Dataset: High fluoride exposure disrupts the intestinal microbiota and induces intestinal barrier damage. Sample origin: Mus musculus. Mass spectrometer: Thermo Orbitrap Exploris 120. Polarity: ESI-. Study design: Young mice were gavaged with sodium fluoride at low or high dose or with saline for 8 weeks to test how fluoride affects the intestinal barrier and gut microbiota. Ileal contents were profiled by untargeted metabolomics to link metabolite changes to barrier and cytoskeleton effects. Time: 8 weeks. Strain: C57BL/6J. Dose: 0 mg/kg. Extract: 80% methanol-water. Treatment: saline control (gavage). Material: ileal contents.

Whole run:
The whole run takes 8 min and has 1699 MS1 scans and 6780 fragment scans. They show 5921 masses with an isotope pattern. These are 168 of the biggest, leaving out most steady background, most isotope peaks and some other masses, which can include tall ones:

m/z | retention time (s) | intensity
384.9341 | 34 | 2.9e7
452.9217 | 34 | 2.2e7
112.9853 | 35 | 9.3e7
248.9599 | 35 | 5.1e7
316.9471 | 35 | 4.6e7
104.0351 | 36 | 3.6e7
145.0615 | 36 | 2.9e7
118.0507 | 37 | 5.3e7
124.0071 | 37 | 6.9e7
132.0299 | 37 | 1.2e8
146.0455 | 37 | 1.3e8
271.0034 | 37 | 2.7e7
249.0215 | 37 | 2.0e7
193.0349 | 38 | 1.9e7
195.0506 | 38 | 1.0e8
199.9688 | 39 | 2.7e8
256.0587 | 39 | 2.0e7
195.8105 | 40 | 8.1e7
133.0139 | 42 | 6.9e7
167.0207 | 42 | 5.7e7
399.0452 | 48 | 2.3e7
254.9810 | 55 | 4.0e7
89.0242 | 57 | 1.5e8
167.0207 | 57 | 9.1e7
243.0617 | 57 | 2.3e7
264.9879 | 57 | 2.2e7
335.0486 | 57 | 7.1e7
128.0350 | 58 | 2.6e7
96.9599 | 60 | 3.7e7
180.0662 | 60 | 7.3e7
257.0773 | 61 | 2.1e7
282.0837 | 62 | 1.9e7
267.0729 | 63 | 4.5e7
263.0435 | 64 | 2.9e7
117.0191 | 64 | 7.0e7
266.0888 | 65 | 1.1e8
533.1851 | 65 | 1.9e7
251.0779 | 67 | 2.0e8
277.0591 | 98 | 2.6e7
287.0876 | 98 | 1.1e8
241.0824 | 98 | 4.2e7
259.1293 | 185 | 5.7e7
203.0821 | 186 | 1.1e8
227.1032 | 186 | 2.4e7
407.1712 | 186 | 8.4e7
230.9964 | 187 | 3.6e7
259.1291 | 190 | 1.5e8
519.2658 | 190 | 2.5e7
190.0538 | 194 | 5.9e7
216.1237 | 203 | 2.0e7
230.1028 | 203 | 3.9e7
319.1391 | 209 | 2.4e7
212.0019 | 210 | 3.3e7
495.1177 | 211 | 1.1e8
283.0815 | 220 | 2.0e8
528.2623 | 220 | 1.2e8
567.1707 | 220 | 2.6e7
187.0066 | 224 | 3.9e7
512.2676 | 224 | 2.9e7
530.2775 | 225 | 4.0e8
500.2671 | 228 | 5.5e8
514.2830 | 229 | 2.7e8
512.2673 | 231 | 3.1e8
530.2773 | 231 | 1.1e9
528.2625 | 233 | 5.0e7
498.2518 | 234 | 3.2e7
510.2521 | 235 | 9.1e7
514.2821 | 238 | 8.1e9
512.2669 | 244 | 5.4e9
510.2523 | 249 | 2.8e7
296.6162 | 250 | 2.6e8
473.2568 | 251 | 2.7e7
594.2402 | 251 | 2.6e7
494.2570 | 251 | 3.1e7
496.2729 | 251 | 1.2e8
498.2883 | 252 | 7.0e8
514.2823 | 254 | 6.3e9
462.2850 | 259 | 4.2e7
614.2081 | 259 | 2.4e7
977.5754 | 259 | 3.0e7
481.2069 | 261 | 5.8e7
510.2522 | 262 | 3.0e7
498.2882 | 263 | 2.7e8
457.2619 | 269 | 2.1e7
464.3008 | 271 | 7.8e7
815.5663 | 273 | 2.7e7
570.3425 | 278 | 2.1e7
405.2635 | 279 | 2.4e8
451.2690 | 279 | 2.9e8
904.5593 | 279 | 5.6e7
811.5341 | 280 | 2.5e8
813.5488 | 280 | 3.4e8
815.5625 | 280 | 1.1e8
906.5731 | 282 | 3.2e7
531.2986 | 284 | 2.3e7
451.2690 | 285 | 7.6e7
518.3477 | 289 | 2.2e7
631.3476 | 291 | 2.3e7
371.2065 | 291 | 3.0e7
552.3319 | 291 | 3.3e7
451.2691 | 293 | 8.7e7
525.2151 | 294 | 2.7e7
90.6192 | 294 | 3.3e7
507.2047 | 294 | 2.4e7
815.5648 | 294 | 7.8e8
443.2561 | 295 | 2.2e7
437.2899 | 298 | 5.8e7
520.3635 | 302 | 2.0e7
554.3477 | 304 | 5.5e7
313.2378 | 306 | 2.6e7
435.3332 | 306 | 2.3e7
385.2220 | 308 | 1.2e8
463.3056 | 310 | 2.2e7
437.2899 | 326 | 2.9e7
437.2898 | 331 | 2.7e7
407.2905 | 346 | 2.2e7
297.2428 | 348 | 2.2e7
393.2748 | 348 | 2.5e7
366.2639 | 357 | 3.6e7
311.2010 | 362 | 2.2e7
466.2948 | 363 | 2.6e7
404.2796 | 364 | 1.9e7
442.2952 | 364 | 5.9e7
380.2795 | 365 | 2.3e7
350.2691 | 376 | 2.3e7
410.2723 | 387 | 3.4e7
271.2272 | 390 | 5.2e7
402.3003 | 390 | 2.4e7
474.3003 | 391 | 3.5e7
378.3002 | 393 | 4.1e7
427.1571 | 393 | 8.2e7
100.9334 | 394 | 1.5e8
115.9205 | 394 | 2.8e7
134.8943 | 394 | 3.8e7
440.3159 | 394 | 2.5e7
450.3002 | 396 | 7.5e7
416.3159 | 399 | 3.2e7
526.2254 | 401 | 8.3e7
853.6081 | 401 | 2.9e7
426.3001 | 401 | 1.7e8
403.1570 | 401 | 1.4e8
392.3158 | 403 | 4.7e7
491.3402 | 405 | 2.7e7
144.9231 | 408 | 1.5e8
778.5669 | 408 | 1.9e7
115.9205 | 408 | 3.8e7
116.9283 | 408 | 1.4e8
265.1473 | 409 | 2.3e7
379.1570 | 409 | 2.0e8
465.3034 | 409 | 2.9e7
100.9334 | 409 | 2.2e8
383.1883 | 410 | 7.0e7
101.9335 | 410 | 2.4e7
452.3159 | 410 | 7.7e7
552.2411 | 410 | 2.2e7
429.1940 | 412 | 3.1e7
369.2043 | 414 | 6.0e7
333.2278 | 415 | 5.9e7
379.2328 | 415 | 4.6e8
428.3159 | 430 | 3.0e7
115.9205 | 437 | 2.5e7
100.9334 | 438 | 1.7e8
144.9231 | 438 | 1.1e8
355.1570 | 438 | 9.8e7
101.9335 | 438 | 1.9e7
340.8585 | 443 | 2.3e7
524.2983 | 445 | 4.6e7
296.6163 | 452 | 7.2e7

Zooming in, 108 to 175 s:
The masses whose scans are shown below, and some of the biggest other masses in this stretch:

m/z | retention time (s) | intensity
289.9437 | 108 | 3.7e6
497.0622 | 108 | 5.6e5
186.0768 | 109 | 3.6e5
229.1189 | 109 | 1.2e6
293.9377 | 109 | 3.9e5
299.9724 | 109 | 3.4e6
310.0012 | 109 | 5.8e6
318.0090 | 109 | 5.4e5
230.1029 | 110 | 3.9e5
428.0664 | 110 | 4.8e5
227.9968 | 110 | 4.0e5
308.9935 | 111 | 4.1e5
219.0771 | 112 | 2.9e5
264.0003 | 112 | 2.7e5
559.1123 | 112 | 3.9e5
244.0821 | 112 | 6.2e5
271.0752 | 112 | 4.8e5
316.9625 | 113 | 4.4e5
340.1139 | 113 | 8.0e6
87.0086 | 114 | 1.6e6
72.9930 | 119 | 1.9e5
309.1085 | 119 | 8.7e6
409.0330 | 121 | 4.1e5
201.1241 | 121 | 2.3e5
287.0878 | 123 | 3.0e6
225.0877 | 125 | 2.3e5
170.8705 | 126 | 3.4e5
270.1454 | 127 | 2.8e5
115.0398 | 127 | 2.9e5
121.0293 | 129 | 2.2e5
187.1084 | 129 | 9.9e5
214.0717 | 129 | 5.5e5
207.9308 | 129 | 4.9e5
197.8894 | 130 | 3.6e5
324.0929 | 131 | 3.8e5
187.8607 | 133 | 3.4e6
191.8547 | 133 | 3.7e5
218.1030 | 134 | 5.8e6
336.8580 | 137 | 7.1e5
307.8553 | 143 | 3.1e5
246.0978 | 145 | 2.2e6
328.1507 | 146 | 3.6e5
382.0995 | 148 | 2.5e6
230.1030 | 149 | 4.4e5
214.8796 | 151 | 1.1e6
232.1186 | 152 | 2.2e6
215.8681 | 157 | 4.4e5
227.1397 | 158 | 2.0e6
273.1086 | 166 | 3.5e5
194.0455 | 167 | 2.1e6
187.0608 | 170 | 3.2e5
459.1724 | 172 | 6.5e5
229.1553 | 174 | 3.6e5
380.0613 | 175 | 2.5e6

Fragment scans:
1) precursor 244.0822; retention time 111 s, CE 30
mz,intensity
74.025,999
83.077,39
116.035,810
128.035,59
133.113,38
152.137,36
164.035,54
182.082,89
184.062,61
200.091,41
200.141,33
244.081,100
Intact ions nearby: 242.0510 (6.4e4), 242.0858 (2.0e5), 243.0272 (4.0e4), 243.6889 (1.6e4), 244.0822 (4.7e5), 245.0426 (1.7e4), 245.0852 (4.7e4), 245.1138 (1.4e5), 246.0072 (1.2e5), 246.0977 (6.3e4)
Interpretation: Likely formula C10H15NO6 ([M-H]-, ion C10H14NO6-). Estimated probability 0.96.
Peak formulas, by exact mass: 244.081 precursor; 182.082 C9H12NO3- loss of CH2O3; 164.035 C8H6NO3-; 128.035 C5H6NO3-; 116.035 C4H6NO3-; 74.025 C2H4NO2-

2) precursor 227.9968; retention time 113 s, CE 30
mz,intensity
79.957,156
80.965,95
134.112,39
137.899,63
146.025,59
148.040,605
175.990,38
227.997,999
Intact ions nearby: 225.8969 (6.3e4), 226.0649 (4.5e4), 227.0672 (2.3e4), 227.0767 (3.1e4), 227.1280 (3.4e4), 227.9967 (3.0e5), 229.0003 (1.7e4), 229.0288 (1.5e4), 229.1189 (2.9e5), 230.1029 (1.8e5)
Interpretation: Likely formula C8H7NO5S ([M-H]-, ion C8H6NO5S-). Estimated probability 0.98.
Peak formulas, by exact mass: 227.997 precursor; 148.040 C8H6NO2- loss of SO3; 80.965 HO3S-
Ranked candidates for C8H7NO5S [M-H]-: (2-oxo-1,3-dihydroindol-5-yl) hydrogen sulfate, O=C1Cc2cc(OS(=O)(=O)O)ccc2N1 24%; (5-hydroxy-1H-indol-6-yl) hydrogen sulfate, O=S(=O)(O)Oc1cc2[nH]ccc2cc1O 6%; 5,6-dihydroxyindole-1-sulfonic acid, O=S(=O)(O)n1ccc2cc(O)c(O)cc21 5%; none of these 65%

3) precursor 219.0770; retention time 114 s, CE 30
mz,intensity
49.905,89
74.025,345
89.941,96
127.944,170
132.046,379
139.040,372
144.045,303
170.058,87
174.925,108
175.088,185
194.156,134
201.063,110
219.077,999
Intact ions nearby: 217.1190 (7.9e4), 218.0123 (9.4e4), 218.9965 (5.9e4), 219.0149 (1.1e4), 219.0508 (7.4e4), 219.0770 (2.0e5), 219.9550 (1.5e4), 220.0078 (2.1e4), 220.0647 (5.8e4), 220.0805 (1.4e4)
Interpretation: Tentatively 5-hydroxy-l-tryptophan, NC(Cc1c[nH]c2ccc(O)cc12)C(=O)O or a related isomer (C11H12N2O3, [M-H]-). Estimated probability 0.60.
Peak formulas, by exact mass: 219.077 precursor; 175.088 C10H11N2O- loss of CO2; 144.045 C9H6NO- loss of C2H5NO2; 139.040 C7H7O3- loss of C4H4N2; 132.046 C8H6NO- loss of C3H5NO2; 74.025 C2H4NO2-
Ranked candidates for C11H12N2O3 [M-H]-: 5-hydroxy-l-tryptophan, NC(Cc1c[nH]c2ccc(O)cc12)C(=O)O 39%; 2-hydroxy-tryptophan, NC(Cc1c(O)[nH]c2ccccc12)C(=O)O 13%; NC(Cc1c[nH]c2cc(O)ccc12)C(=O)O 5%; none of these 43%

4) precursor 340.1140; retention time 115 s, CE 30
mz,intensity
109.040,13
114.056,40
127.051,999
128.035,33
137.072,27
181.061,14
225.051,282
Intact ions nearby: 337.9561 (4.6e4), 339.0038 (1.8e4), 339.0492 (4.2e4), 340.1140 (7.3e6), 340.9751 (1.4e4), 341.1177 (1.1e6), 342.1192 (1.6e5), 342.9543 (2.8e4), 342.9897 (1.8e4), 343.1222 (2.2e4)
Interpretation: Likely formula C14H19N3O7 ([M-H]-, ion C14H18N3O7-). Estimated probability 0.99.
Peak formulas, by exact mass: 225.051 C9H9N2O5-; 127.051 C5H7N2O2-; 114.056 C5H8NO2-
Ranked candidates for C14H19N3O7 [M-H]-: O=C(O)CC(NC(=O)C1CCC(=O)N1)C(=O)N1CCCC1C(=O)O (in silico) 23%; none of these 77%

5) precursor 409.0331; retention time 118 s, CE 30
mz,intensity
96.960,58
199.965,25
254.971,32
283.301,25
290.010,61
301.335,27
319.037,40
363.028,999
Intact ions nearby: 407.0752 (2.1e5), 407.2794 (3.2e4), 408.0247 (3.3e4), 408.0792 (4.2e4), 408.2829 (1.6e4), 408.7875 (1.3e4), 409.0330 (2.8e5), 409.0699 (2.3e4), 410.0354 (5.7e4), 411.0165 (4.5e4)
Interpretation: Losses from the precursor: CH2O2 to 363.028. Formula candidates: C16H13N2O9S- 0.21. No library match.

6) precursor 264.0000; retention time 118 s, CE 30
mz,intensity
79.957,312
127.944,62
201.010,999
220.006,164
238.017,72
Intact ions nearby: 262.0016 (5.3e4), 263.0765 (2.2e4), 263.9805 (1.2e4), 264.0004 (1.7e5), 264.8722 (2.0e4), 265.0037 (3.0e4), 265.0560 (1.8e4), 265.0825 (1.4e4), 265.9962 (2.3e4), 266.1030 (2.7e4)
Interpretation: Formula candidates: C8H10NO5S2- 0.81. The first would be C8H11NO5S2 as [M-H]-. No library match.

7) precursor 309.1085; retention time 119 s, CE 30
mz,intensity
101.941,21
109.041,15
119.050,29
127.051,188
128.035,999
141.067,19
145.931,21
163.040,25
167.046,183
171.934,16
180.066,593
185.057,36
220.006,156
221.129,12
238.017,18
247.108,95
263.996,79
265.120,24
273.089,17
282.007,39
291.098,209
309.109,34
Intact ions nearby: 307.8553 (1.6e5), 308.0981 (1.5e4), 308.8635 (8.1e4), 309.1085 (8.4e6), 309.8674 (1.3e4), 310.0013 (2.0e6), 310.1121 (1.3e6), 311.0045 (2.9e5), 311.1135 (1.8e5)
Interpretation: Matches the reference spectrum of Glutamyltyrosine. Formula C14H18N2O6, ion [M-H]-, structure NC(CCC(O)=NC(Cc1ccc(O)cc1)C(=O)O)C(=O)O.
Peak formulas, by exact mass: 309.109 precursor; 291.098 C14H15N2O5- loss of H2O; 247.108 C13H15N2O3- loss of CH2O3; 185.057 C7H9N2O4-; 180.066 C9H10NO3-; 167.046 C7H7N2O3-; 163.040 C9H7O3- from *C(Cc1ccc(O)cc1)C(=O)O; 141.067 C6H9N2O2-; 128.035 C5H6NO3-; 127.051 C5H7N2O2-; 119.050 C8H7O-; 109.041 C5H5N2O-

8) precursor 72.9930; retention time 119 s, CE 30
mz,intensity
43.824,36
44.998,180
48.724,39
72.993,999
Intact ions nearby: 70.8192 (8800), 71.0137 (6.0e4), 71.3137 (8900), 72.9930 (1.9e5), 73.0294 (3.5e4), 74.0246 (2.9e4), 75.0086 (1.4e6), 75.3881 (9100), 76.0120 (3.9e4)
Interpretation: Composition C2HO3-; not identified further. A better scan would help confirm this. Estimated probability 0.98.
Peak formulas, by exact mass: 72.993 precursor; 44.998 CHO2- loss of CO
Ranked candidates for C2H2O3 [M-H]-: glyoxylate, O=CC(=O)O 37%; none of these 63%

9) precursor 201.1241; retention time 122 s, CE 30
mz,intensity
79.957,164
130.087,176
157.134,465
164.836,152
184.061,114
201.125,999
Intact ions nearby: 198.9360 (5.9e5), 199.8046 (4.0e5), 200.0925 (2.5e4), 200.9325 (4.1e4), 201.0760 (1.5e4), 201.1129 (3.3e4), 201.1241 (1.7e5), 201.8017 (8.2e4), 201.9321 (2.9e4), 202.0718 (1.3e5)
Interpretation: Likely formula C9H18N2O3 ([M-H]-, ion C9H17N2O3-). Estimated probability 0.95. Likely class: Carboxylic acids and derivatives.
Peak formulas, by exact mass: 201.125 precursor; 157.134 C8H17N2O- loss of CO2; 130.087 C6H12NO2- loss of C3H5NO
Ranked candidates for C9H18N2O3 [M-H]-: Ala-Ile, CCC(C)C(NC(=O)C(C)N)C(=O)O 13%; Ala-Leu, CC(C)CC(NC(=O)C(C)N)C(=O)O 11%; none of these 76%

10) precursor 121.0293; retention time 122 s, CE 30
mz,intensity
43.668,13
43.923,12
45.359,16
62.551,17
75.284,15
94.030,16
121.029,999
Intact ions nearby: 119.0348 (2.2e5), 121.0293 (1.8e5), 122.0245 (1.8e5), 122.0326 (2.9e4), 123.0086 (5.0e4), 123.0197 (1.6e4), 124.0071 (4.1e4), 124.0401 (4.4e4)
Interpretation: Composition C7H5O2-; not identified further. A better scan would help confirm this.

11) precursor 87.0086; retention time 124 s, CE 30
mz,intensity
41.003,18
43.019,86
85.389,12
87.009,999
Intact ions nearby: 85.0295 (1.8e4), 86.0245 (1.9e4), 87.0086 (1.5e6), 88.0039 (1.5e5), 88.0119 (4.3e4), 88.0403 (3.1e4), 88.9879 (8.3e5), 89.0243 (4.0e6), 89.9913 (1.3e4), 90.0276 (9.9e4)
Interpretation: Composition C3H3O3-; not identified further. Estimated probability 1.00.
Peak formulas, by exact mass: 87.009 precursor; 43.019 C2H3O- loss of CO2; 41.003 C2HO- loss of CH2O2

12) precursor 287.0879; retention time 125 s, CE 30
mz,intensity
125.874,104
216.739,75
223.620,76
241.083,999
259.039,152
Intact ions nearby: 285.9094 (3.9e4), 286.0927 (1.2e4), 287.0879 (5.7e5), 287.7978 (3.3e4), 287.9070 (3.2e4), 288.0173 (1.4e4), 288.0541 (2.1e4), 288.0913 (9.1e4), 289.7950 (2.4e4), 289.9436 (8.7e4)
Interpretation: Tentative composition C11H15N2O7-. Estimated probability 0.76.
Peak formulas, by exact mass: 241.083 C10H13N2O5- loss of CH2O2

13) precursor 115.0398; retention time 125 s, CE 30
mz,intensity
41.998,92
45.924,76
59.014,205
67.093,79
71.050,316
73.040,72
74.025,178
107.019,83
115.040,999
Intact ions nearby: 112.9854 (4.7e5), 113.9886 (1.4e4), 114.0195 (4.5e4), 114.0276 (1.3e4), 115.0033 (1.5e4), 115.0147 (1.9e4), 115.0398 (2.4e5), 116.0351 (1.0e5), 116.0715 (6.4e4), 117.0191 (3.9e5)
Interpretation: Composition C5H7O3-; not identified further. A better scan would help confirm this.

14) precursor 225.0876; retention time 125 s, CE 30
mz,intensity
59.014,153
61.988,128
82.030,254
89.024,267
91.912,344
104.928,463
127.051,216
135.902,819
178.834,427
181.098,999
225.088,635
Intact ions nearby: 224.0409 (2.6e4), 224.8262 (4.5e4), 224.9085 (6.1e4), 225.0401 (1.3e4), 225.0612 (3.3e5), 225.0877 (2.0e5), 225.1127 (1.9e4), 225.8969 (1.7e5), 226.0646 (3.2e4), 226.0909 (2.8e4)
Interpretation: Composition C10H13N2O4-; not identified further. The spectrum may be mixed.

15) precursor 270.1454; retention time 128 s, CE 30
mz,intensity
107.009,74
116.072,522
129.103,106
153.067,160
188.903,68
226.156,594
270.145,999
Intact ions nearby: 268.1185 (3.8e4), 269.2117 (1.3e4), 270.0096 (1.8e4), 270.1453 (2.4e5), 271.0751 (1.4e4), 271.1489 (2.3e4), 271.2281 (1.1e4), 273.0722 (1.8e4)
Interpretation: Composition C12H20N3O4-; not identified further. Estimated probability 1.00.
Peak formulas, by exact mass: 270.145 precursor; 226.156 C11H20N3O2- loss of CO2; 153.067 C7H9N2O2-; 129.103 C6H13N2O-; 116.072 C5H10NO2-

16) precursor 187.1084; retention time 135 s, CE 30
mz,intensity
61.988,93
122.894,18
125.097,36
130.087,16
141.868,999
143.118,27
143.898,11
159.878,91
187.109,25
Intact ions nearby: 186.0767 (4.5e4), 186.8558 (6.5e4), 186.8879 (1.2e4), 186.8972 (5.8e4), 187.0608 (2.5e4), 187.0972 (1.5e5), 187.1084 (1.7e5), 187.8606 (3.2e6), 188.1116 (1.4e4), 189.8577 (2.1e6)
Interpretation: Composition C8H15N2O3-; not identified further. Some main peaks are unassigned, so the spectrum may be mixed. The spectrum may be mixed.

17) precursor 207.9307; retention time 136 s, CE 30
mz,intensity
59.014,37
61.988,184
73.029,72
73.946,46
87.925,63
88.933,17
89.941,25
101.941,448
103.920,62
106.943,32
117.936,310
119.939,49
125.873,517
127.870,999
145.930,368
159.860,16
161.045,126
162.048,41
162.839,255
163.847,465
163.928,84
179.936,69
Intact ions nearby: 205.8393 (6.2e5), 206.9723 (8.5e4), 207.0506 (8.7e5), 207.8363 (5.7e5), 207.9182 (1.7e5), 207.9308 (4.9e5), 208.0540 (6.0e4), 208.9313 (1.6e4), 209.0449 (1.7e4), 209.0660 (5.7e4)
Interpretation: Likely inorganic or metal-containing ion. Estimated probability 0.80. The spectrum may be mixed.

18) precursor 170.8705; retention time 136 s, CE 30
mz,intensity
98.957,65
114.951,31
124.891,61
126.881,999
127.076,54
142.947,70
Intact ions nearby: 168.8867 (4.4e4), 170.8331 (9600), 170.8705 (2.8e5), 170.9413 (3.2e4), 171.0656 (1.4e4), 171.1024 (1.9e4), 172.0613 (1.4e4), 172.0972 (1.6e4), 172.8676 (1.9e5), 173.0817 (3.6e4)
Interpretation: Likely inorganic or metal-containing ion. Estimated probability 0.80.

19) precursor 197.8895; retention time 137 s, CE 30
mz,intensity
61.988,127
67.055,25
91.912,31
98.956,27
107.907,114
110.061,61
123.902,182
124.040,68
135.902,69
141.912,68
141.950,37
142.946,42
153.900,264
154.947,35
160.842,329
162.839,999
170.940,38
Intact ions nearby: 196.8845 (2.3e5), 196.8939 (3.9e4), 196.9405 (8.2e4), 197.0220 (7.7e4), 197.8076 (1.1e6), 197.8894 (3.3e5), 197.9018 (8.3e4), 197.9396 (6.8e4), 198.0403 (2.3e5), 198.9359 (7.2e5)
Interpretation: Likely inorganic or metal-containing ion. Estimated probability 0.80. The spectrum may be mixed.

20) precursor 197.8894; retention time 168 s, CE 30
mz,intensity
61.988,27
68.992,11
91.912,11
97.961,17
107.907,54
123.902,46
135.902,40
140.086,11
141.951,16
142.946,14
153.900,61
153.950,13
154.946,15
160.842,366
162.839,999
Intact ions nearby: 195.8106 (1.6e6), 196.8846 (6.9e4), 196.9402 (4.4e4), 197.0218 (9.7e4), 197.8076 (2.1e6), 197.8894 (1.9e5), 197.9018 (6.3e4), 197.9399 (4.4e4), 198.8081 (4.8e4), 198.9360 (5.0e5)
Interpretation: Likely inorganic or metal-containing ion. Estimated probability 0.80. The spectrum may be mixed.

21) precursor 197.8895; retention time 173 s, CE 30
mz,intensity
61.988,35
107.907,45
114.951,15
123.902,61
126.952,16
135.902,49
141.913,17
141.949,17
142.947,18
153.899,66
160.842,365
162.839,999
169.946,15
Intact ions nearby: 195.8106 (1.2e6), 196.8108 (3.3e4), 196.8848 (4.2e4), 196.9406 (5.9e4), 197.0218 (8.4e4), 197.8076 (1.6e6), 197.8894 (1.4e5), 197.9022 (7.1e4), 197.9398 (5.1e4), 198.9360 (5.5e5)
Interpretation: Likely inorganic or metal-containing ion. Estimated probability 0.80. The spectrum may be mixed.

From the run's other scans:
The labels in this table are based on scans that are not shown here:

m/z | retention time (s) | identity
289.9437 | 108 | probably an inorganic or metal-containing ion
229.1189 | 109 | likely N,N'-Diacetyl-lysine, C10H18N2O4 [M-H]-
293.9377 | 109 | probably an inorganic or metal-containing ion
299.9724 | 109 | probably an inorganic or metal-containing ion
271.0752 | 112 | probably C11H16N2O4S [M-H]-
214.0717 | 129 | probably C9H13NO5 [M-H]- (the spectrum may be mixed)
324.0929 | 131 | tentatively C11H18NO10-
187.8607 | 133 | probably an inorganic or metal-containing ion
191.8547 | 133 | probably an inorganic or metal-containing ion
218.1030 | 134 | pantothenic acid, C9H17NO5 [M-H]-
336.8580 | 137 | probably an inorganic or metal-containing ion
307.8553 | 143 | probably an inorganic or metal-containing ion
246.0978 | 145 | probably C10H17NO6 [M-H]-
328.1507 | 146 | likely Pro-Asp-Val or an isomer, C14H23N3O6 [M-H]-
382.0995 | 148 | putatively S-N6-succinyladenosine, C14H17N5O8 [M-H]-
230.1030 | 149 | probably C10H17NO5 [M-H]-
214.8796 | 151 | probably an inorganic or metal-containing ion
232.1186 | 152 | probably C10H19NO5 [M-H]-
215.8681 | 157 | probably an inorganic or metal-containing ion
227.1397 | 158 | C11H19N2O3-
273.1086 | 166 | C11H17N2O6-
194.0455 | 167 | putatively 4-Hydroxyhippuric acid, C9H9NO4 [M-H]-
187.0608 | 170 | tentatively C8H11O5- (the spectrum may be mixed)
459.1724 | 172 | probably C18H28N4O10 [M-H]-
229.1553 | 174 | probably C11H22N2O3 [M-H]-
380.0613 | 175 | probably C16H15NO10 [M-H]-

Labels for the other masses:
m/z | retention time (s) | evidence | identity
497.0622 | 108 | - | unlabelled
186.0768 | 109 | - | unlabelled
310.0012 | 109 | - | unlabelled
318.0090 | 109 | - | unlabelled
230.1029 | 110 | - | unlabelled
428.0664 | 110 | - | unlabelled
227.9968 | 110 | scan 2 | probably C8H7NO5S [M-H]-
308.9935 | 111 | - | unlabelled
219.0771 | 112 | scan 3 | tentatively 5-hydroxy-l-tryptophan or an isomer, C11H12N2O3 [M-H]-
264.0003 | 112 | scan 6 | unlabelled
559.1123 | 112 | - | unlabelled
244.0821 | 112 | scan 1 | probably C10H15NO6 [M-H]-
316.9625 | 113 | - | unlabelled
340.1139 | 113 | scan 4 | probably C14H19N3O7 [M-H]-
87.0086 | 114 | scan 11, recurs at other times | C3H3O3- (perhaps background, or a peak's tail)
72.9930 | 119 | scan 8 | probably C2HO3-
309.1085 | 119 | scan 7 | putatively Glutamyltyrosine, C14H18N2O6 [M-H]-
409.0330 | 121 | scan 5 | unlabelled
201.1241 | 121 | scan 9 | probably C9H18N2O3 [M-H]-
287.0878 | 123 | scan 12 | tentatively C11H15N2O7-
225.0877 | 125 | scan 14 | probably C10H13N2O4- (the spectrum may be mixed)
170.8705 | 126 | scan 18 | probably an inorganic or metal-containing ion
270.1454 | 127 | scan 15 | C12H20N3O4-
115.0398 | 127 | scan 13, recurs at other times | probably C5H7O3- (perhaps background, or a peak's tail)
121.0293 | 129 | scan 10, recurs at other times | probably C7H5O2- (perhaps background, or a peak's tail)
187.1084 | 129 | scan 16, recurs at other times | probably C8H15N2O3- (the spectrum may be mixed) (perhaps background, or a peak's tail)
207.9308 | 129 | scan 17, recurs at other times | probably an inorganic or metal-containing ion (perhaps background, or a peak's tail)
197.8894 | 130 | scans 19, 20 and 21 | probably an inorganic or metal-containing ion